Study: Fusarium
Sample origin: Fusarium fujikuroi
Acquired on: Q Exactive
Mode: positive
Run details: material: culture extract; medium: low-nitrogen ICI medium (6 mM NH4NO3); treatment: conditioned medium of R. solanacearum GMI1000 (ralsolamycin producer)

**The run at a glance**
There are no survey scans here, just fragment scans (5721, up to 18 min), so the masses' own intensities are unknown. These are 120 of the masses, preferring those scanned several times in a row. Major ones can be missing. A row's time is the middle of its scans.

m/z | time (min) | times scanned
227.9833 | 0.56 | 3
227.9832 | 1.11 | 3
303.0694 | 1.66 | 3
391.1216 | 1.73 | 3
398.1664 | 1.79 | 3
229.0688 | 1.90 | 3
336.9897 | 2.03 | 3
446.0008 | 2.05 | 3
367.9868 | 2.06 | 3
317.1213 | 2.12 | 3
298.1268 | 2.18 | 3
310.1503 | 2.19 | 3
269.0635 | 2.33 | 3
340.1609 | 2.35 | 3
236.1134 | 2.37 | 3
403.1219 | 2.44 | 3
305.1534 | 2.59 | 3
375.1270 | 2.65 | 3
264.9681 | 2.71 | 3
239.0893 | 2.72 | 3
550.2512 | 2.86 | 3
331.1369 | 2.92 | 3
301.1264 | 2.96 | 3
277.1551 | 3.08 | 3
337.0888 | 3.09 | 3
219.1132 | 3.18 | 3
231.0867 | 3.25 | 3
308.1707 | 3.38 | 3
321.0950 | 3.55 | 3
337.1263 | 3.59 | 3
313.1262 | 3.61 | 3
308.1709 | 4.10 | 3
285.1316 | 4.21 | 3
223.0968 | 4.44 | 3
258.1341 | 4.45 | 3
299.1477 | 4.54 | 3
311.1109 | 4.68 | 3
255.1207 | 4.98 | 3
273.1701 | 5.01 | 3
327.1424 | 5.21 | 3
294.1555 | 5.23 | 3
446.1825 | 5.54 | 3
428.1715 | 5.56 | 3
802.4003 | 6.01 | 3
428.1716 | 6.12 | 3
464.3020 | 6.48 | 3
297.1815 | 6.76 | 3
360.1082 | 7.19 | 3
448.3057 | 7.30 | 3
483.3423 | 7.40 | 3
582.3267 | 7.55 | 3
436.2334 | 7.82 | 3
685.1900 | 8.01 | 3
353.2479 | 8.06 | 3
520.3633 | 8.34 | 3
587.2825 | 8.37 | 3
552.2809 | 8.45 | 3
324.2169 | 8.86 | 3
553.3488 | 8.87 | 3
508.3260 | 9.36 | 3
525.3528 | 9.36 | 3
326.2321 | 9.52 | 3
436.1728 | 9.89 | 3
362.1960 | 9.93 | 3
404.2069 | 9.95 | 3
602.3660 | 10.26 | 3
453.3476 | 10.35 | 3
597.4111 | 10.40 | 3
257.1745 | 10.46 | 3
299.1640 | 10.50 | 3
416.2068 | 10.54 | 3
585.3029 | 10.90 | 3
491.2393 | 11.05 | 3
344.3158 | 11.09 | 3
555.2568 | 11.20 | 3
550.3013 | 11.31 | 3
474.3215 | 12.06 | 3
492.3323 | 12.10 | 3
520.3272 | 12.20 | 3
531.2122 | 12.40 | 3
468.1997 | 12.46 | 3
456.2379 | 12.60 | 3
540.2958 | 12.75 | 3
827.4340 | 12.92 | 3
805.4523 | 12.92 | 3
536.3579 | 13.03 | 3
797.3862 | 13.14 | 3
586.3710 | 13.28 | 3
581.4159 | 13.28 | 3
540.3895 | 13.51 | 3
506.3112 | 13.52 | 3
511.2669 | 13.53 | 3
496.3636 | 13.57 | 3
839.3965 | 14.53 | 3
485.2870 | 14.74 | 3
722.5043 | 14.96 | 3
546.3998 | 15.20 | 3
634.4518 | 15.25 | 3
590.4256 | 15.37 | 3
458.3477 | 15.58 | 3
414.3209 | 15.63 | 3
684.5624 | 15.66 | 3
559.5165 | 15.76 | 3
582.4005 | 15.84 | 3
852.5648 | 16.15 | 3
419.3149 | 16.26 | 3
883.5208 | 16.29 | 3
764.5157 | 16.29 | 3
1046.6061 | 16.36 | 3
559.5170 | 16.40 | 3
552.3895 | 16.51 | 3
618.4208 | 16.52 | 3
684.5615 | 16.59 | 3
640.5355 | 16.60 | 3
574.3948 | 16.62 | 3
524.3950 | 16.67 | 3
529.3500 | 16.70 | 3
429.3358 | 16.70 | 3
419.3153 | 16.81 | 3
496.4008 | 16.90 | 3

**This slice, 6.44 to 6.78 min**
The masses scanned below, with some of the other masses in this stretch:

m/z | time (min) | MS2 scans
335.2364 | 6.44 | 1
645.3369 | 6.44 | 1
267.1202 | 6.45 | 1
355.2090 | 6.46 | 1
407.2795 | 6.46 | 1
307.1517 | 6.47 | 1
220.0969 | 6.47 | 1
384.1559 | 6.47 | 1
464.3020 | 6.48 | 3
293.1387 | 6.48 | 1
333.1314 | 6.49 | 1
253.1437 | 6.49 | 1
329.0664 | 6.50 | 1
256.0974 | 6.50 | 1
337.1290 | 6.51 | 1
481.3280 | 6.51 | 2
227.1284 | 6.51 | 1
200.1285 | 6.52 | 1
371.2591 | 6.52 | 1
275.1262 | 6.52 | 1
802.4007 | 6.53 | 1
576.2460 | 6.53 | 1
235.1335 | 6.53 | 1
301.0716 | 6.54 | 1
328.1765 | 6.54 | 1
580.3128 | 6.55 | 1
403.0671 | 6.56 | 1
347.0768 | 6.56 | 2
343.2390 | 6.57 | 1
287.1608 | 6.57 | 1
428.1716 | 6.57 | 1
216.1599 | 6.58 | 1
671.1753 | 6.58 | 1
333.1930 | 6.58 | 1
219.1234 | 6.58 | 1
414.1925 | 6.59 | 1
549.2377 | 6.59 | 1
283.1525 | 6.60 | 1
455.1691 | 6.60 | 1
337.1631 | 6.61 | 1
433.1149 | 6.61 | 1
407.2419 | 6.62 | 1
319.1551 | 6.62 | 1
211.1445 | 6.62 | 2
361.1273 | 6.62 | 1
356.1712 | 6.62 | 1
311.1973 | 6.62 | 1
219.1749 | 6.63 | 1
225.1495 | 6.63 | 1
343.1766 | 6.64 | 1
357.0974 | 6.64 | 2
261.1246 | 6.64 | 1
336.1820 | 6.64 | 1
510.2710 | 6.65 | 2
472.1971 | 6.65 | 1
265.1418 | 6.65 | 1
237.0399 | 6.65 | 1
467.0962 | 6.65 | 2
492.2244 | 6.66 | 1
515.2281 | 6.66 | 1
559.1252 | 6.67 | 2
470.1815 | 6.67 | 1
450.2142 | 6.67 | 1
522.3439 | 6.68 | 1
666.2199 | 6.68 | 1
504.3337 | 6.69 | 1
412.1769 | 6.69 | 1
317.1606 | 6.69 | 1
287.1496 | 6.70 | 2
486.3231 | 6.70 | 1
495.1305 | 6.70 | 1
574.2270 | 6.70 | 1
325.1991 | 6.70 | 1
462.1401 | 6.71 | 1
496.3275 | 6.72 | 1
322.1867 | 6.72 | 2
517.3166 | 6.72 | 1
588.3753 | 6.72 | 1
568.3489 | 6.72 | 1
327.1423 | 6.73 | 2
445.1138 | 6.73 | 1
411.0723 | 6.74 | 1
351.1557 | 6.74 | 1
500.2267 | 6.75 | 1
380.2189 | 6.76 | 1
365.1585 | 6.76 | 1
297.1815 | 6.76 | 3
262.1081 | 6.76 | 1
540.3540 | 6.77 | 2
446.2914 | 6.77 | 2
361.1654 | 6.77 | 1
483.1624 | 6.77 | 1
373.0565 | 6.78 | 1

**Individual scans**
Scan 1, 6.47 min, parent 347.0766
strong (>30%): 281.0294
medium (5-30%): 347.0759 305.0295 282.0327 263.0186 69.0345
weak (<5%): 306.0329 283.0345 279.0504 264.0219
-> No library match. Formula candidates: C17H15O8+, score 0.87. If C17H15O8+: assigned product ions: 305.0295 C14H9O8+, 281.0294 C12H9O8+, 263.0186 C12H7O7+, 69.0345 C4H5O+. Precursor loses C3H6 to 305.0295.

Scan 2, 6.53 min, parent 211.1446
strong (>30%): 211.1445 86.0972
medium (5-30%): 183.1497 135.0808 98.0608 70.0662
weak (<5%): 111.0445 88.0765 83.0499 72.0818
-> Likely formula C11H18N2O2 ([M+H]+, ion C11H19N2O2+). Class: Carboxylic acids and derivatives.
Peaks:
- 70.0662 C4H8N+ (C7H11NO2 lost)
- 72.0818 C4H10N+ (C7H9NO2 lost)
- 83.0499 C5H7O+ (C6H12N2O lost)
- 86.0972 C5H12N+ (C6H7NO2 lost)
- 88.0765 C4H10NO+ (C7H9NO lost)
- 98.0608 C5H8NO+ (C6H11NO lost)
- 111.0445 C6H7O2+ (C5H12N2 lost)
- 135.0808 C9H11O+ (C2H8N2O lost)
- 183.1497 C10H19N2O+ (CO lost)
- 211.1445 precursor
Candidates for C11H18N2O2 [M+H]+, with the chance of each:
- Cyclo(proline-leucine), CC(C)CC1NC(=O)C2CCCN2C1=O (18%)
- something else (82%)

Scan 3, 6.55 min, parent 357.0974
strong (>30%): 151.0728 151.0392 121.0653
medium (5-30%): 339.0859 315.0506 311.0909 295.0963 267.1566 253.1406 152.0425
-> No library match. Formula: undetermined. Small ions: 121.0653 C8H9O+.

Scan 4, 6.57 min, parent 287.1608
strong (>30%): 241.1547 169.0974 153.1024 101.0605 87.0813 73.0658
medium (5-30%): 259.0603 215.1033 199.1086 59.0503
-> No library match. Formula candidates: C13H23N2O5+, score 0.49. Small ions: 101.0605 C5H9O2+, 87.0813 C5H11O+.

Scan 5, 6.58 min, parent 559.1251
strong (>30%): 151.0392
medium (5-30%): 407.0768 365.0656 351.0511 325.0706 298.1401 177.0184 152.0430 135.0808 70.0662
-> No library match. Formula: undetermined. Small ions: 135.0808 C9H11O+.

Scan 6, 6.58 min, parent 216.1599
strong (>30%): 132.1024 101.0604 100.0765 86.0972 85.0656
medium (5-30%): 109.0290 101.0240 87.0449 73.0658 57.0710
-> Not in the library, but it fragments like C10:0 N-Acyl 5-aminovaleric acid (CCCCCCCCCC(=O)NCCCCC(=O)O) offset by -56.0626 = -C4H8. That gives C11H21NO3 ([M+H]+). The link is tentative.
Peaks:
- 57.0710 C4H9+ (C7H13NO3 lost)
- 85.0656 C5H9O+ (C6H13NO2 lost)
- 86.0972 C5H12N+ (C6H10O3 lost)
- 100.0765 C5H10NO+ (C6H12O2 lost)
- 101.0604 C5H9O2+ (C6H13NO lost)
- 132.1024 C6H14NO2+ (C5H8O lost)

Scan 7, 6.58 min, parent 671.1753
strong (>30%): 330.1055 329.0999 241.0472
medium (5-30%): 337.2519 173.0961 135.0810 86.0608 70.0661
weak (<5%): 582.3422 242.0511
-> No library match. Formula candidates: C24H35N2O20+, score 0.10. Small ions: 135.0810 C9H11O+, 86.0608 C4H8NO+, 70.0661 C4H8N+.

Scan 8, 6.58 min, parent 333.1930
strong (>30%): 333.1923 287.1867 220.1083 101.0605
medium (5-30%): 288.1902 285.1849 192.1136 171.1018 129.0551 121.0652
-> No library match. Formula candidates: C17H25N4O3+, score 0.20. Small ions: 129.0551 C6H9O3+, 121.0652 C8H9O+, 101.0605 C5H9O2+.

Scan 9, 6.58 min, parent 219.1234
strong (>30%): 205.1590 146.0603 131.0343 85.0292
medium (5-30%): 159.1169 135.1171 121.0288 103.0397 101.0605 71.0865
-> Tentative composition C10H19O5+.
Peaks:
- 71.0865 C5H11+ (C5H8O5 lost)
- 85.0292 C4H5O2+ (C6H14O3 lost)
- 101.0605 C5H9O2+ (C5H10O3 lost)
- 103.0397 C4H7O3+ (C6H12O2 lost)
- 121.0288 C7H5O2+
- 131.0343 C5H7O4+ (C5H12O lost)

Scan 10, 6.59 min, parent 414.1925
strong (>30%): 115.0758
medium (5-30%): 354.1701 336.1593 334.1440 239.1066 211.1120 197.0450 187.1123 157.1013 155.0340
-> Reads as calcium adduct ion (CaC17H32N3O6+).

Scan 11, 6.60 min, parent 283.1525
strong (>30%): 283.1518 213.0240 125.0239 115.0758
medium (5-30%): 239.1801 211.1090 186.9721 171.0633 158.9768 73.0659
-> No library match. Formula: undetermined. Small ions: 115.0758 C6H11O2+.

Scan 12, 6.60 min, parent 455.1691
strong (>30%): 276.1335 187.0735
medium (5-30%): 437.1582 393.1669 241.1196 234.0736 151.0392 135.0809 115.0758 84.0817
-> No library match. Formula: undetermined. Small ions: 135.0809 C9H11O+, 115.0758 C6H11O2+, 84.0817 C5H10N+.

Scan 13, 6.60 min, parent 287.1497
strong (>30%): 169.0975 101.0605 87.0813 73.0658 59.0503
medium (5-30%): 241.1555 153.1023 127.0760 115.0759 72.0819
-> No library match. Formula: undetermined. Small ions: 127.0760 C7H11O2+, 115.0759 C6H11O2+, 101.0605 C5H9O2+, 87.0813 C5H11O+.

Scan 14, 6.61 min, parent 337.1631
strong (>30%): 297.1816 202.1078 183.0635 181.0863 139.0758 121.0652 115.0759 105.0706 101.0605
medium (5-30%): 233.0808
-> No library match. Formula: undetermined. Small ions: 121.0652 C8H9O+, 115.0759 C6H11O2+, 105.0706 C8H9+, 101.0605 C5H9O2+.

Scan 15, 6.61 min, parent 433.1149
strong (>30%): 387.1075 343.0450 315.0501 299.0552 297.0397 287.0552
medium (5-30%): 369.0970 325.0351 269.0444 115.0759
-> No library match. Formula: undetermined. Small ions: 115.0759 C6H11O2+.

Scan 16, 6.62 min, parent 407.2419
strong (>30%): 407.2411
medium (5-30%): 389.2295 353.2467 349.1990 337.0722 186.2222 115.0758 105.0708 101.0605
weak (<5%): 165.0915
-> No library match. Formula: undetermined. Small ions: 115.0758 C6H11O2+, 105.0708 C8H9+, 101.0605 C5H9O2+.

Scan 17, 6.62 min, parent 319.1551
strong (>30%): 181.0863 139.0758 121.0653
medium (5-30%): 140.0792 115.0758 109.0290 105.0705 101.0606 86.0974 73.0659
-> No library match. Formula: undetermined. Small ions: 121.0653 C8H9O+, 115.0758 C6H11O2+, 109.0290 C6H5O2+, 105.0705 C8H9+, 101.0606 C5H9O2+, 86.0974 C5H12N+.

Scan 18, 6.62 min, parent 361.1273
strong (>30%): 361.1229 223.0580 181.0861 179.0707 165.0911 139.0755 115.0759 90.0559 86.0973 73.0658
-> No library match. Formula: undetermined. Small ions: 115.0759 C6H11O2+, 90.0559 C3H8NO2+, 86.0973 C5H12N+.

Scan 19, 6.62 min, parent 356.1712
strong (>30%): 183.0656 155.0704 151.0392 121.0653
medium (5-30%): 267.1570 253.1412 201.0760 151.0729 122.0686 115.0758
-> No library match. Formula candidates: C17H26NO7+, score 0.20. Small ions: 121.0653 C8H9O+, 115.0758 C6H11O2+.

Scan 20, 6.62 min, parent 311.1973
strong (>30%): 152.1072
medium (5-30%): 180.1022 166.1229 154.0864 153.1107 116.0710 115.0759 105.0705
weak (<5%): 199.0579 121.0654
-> Tentative composition C16H27N2O4+. The call may need more than this one scan.
Peaks:
- 105.0705 C8H9+
- 115.0759 C6H11O2+ (C10H16N2O2 lost)
- 116.0710 C5H10NO2+ (C11H17NO2 lost)
- 121.0654 C8H9O+ (C8H18N2O3 lost)
- 152.1072 C9H14NO+ (C7H13NO3 lost)
- 154.0864 C8H12NO2+ (C8H15NO2 lost)
- 166.1229 C10H16NO+ (C6H11NO3 lost)
- 180.1022 C10H14NO2+ (C6H13NO2 lost)

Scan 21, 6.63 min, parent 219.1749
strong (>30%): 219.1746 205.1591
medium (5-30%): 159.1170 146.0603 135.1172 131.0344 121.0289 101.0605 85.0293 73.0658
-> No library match. Formula: undetermined. Small ions: 159.1170 C12H15+, 135.1172 C10H15+.

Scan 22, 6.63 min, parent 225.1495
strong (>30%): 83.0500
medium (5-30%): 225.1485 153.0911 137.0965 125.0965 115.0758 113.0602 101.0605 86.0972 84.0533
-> Tentative composition C13H21O3+.
Peaks:
- 83.0500 C5H7O+ (C8H14O2 lost)
- 101.0605 C5H9O2+ (C8H12O lost)
- 113.0602 C6H9O2+ (C7H12O lost)
- 115.0758 C6H11O2+ (C7H10O lost)
- 125.0965 C8H13O+ (C5H8O2 lost)
- 137.0965 C9H13O+ (C4H8O2 lost)
- 153.0911 C9H13O2+ (C4H8O lost)

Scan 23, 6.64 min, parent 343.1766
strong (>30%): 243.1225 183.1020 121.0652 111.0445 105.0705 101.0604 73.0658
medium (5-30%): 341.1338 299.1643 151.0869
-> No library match. Formula: undetermined. Small ions: 121.0652 C8H9O+, 111.0445 C6H7O2+, 105.0705 C8H9+, 101.0604 C5H9O2+.

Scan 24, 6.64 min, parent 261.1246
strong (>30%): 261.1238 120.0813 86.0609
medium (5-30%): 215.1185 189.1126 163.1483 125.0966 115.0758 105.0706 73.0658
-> Likely formula C14H16N2O3 ([M+H]+, ion C14H17N2O3+). Class: Carboxylic acids and derivatives. This scan alone may not settle the call.
Peaks:
- 73.0658 C4H9O+ (C10H8N2O2 lost)
- 86.0609 C4H8NO+ (C10H9NO2 lost)
- 105.0706 C8H9+ (C6H8N2O3 lost)
- 115.0758 C6H11O2+ (C8H6N2O lost)
- 120.0813 C8H10N+ (C6H7NO3 lost)
- 125.0966 C8H13O+ (C6H4N2O2 lost)
- 215.1185 C13H15N2O+ (CH2O2 lost)
- 261.1238 precursor
Candidates for C14H16N2O3 [M+H]+, with the chance of each:
- cyclo(Phe-4-Hyp), O=C1C(Cc2ccccc2)N=C(O)C2CC(O)CN12 (28%)
- cyclo(-L-Phe-D-6-Hyp), O=C1C(Cc2ccccc2)N=C(O)C2(O)CCCN12 (17%)
- O=C1NC(Cc2ccccc2)C(=O)N2CCC(O)C12 (5%)
- 3S-hydroxylcyclo(S-Pro-S-Phe), O=C1NC(Cc2ccccc2)C(=O)N2C(O)CCC12 (4%)
- something else (46%)

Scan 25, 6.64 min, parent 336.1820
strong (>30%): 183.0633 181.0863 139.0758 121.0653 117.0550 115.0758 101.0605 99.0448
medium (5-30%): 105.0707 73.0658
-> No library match. Formula candidates: C18H26NO5+, score 0.28. Small ions: 121.0653 C8H9O+, 117.0550 C5H9O3+, 115.0758 C6H11O2+, 105.0707 C8H9+, 101.0605 C5H9O2+, 99.0448 C5H7O2+.

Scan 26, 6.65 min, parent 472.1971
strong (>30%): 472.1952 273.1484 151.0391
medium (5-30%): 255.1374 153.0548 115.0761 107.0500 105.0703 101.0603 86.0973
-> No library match. Formula: undetermined. Small ions: 115.0761 C6H11O2+, 107.0500 C7H7O+, 105.0703 C8H9+, 101.0603 C5H9O2+, 86.0973 C5H12N+.

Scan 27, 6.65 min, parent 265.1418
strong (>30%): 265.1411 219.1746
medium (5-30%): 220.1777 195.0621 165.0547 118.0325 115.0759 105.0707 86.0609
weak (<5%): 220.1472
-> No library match. Formula: undetermined. Small ions: 115.0759 C6H11O2+, 86.0609 C4H8NO+.

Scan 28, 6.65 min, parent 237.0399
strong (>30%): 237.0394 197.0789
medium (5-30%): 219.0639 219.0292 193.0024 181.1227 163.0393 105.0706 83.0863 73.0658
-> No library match. Formula: undetermined. Precursor loses H2O to 219.0292, C2H2O3 to 163.0393.

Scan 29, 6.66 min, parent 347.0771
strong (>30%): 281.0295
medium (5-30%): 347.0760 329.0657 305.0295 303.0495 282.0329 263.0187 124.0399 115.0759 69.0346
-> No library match. Formula candidates: C17H15O8+, score 0.85. If C17H15O8+: fragments: 329.0657 C17H13O7+, 305.0295 C14H9O8+, 303.0495 C15H11O7+, 281.0295 C12H9O8+, 263.0187 C12H7O7+, 69.0346 C4H5O+.

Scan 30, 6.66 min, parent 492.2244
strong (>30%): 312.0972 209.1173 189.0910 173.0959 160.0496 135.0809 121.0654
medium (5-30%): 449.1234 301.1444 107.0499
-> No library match. Formula: undetermined. Small ions: 135.0809 C9H11O+, 121.0654 C8H9O+, 107.0499 C7H7O+.

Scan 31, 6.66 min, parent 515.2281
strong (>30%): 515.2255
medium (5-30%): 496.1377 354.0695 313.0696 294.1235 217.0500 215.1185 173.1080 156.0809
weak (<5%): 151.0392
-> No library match. Formula: undetermined. Small ions: 173.1080 C11H13N2+, 156.0809 C11H10N+.

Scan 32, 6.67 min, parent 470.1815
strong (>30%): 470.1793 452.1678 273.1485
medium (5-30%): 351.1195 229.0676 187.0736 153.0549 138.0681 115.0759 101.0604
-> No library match. Formula: undetermined. Small ions: 115.0759 C6H11O2+, 101.0604 C5H9O2+.

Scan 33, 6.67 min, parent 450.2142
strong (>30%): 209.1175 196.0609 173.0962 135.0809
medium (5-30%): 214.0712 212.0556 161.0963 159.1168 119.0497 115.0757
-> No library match. Formula: undetermined. Small ions: 159.1168 C12H15+, 135.0809 C9H11O+, 115.0757 C6H11O2+.

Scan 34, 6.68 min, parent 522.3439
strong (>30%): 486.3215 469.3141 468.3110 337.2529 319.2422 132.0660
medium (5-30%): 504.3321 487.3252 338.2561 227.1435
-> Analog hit: Pro-CA | CC(CCC(=O)N1CCCC1C(=O)O)C1CCC2C3C(O)CC4CC(O)CCC4(C)C3CC(O)C12C | [M+H]+ | delta +15.9949 | +O. Formula C29H47NO7, [M+H]+. Suggests an extra oxygen (hydroxylated or oxidized form). The link is tentative.
Peaks:
- 132.0660 C5H10NO3+
- 227.1435 C16H19O+
- 468.3110 C29H42NO4+ (3 H2O lost)
- 486.3215 C29H44NO5+ (2 H2O lost)

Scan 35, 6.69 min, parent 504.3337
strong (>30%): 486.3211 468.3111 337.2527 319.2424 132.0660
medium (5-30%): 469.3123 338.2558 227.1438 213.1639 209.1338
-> Appears at about the same time as scan 34, and together they fit one molecule, C29H47NO7, as [M+H]+ there and [M+H-H2O]+ here. The ion is then C29H46NO6+.
Peaks:
- 132.0660 C5H10NO3+
- 209.1338 C16H17+
- 213.1639 C16H21+
- 227.1438 C16H19O+
- 337.2527 C24H33O+ (C5H13NO5 lost)
- 468.3111 C29H42NO4+ (2 H2O lost)
- 486.3211 C29H44NO5+ (H2O lost)

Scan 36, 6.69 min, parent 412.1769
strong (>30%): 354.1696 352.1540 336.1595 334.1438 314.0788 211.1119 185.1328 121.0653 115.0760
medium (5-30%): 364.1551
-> Likely metal adduct ion.

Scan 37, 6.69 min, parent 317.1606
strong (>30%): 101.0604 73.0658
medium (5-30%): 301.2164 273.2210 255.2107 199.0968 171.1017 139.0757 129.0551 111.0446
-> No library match. Formula candidates: C16H21N4O3+, score 0.18. Small ions: 129.0551 C6H9O3+, 111.0446 C6H7O2+, 101.0604 C5H9O2+, 73.0658 C4H9O+.

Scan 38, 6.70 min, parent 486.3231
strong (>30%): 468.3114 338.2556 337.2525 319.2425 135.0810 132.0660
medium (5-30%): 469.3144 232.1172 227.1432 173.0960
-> Comes out with scan 34, and together they fit one molecule, C29H47NO7, as [M+H]+ there and [M+H-2H2O]+ here. That would make the ion C29H44NO5+.
Peaks:
- 132.0660 C5H10NO3+
- 135.0810 C9H11O+
- 173.0960 C12H13O+
- 227.1432 C16H19O+
- 319.2425 C24H31+ (C5H13NO5 lost)
- 337.2525 C24H33O+ (C5H11NO4 lost)
- 468.3114 C29H42NO4+ (H2O lost)

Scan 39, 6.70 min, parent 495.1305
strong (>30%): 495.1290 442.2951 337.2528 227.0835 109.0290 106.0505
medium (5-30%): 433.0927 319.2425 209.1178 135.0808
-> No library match. Formula: undetermined. Small ions: 135.0808 C9H11O+, 109.0290 C6H5O2+, 106.0505 C3H8NO3+.

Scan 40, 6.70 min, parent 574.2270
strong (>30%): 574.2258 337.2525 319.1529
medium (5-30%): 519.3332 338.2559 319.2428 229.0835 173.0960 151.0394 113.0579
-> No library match. Formula: undetermined.

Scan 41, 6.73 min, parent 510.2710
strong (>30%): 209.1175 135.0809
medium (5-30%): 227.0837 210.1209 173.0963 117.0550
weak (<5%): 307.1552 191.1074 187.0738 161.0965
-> Likely formula C26H36O9 ([M+NH4]+, ion C26H40NO9+). Class: Benzene and substituted derivatives.
Peaks:
- 117.0550 C5H9O3+
- 135.0809 C9H11O+
- 173.0963 C12H13O+
- 191.1074 C12H15O2+
- 209.1175 C12H17O3+
- 307.1552 C17H23O5+

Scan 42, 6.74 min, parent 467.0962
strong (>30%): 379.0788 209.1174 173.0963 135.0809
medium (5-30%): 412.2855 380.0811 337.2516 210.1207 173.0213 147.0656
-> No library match. Formula: undetermined. Small ions: 135.0809 C9H11O+.

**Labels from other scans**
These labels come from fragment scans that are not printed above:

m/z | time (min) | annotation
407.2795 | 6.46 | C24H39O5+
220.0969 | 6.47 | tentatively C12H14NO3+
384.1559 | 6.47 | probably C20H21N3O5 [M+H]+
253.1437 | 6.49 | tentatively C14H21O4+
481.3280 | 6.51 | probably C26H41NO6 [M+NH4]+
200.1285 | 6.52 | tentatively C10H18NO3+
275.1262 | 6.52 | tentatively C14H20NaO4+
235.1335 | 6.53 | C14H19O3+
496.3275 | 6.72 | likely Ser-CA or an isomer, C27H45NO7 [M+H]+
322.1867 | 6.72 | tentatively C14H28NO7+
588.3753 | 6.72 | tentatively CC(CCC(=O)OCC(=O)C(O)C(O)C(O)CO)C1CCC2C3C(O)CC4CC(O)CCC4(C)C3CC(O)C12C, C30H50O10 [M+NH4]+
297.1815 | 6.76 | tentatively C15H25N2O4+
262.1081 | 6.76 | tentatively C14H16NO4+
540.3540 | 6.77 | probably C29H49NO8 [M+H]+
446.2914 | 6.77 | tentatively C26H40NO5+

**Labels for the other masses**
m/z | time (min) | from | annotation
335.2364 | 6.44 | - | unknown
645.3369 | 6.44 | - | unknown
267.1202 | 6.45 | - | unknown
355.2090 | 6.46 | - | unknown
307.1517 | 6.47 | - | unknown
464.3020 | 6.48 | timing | probably [M+H]+ of the molecule that gives 481.3280 (C26H41NO6)
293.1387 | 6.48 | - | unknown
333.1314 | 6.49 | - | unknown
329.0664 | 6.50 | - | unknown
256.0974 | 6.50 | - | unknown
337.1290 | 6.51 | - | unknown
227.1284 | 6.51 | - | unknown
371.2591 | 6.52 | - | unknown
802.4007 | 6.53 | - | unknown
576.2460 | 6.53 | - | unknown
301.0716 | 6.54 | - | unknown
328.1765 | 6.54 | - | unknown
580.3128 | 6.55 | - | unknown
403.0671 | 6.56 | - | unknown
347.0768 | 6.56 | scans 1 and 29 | unknown
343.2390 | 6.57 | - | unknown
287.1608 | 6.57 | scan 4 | unknown
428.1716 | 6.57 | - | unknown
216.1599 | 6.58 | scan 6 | probably C11H21NO3 [M+H]+
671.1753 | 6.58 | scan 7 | unknown
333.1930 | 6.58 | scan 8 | unknown
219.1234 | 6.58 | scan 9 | tentatively C10H19O5+
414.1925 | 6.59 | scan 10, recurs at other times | probably a calcium adduct ion (perhaps background, or a peak's tail)
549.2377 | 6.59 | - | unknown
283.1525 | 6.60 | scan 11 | unknown
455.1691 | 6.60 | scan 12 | unknown
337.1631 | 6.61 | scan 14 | unknown
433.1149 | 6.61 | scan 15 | unknown
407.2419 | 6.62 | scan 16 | unknown
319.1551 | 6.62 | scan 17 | unknown
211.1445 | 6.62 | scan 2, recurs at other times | probably C11H18N2O2 [M+H]+ (perhaps background, or a peak's tail)
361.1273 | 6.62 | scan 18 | unknown
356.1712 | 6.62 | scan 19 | unknown
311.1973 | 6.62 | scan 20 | tentatively C16H27N2O4+
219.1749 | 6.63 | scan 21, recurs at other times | unknown (perhaps background, or a peak's tail)
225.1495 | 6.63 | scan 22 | tentatively C13H21O3+
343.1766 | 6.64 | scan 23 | unknown
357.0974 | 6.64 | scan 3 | unknown
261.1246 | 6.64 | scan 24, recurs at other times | probably C14H16N2O3 [M+H]+ (perhaps background, or a peak's tail)
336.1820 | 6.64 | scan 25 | unknown
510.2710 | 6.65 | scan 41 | probably C26H36O9 [M+NH4]+
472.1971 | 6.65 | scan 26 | unknown
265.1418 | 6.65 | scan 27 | unknown
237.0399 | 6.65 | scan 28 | unknown
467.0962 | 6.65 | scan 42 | unknown
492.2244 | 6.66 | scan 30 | unknown
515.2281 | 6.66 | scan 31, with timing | probably [M+Na]+ of the molecule that gives 510.2710 (C26H36O9)
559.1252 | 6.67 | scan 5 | unknown
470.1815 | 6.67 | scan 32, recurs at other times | unknown (perhaps background, or a peak's tail)
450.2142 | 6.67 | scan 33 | unknown
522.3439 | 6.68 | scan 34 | probably C29H47NO7 [M+H]+
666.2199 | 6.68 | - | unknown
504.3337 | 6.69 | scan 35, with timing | probably [M+H-H2O]+ of the molecule that gives 522.3439 (C29H47NO7)
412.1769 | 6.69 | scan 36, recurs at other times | probably a metal adduct ion (perhaps background, or a peak's tail)
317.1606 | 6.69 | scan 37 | unknown
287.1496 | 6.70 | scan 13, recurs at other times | unknown (perhaps background, or a peak's tail)
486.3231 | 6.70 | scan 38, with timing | probably [M+H-2H2O]+ of the molecule that gives 522.3439 (C29H47NO7)
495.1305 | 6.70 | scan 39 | unknown
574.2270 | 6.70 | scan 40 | unknown
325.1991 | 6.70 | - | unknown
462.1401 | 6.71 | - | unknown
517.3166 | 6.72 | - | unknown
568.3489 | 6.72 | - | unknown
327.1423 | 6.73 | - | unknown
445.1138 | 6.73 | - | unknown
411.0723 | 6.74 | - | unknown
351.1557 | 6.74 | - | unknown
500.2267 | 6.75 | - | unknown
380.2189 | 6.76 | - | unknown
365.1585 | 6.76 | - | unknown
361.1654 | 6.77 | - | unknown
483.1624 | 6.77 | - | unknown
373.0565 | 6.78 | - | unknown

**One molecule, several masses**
- At 6.51 min, 2 masses probably come from one molecule, C26H41NO6: 481.3280 [M+NH4]+ and 464.3020 [M+H]+.
- At 6.65 min, 2 masses probably come from one molecule, C26H36O9: 510.2710 [M+NH4]+ and 515.2281 [M+Na]+.
- At 6.68 min, 3 masses probably come from one molecule, C29H47NO7: 522.3439 [M+H]+, 504.3337 [M+H-H2O]+ and 486.3231 [M+H-2H2O]+.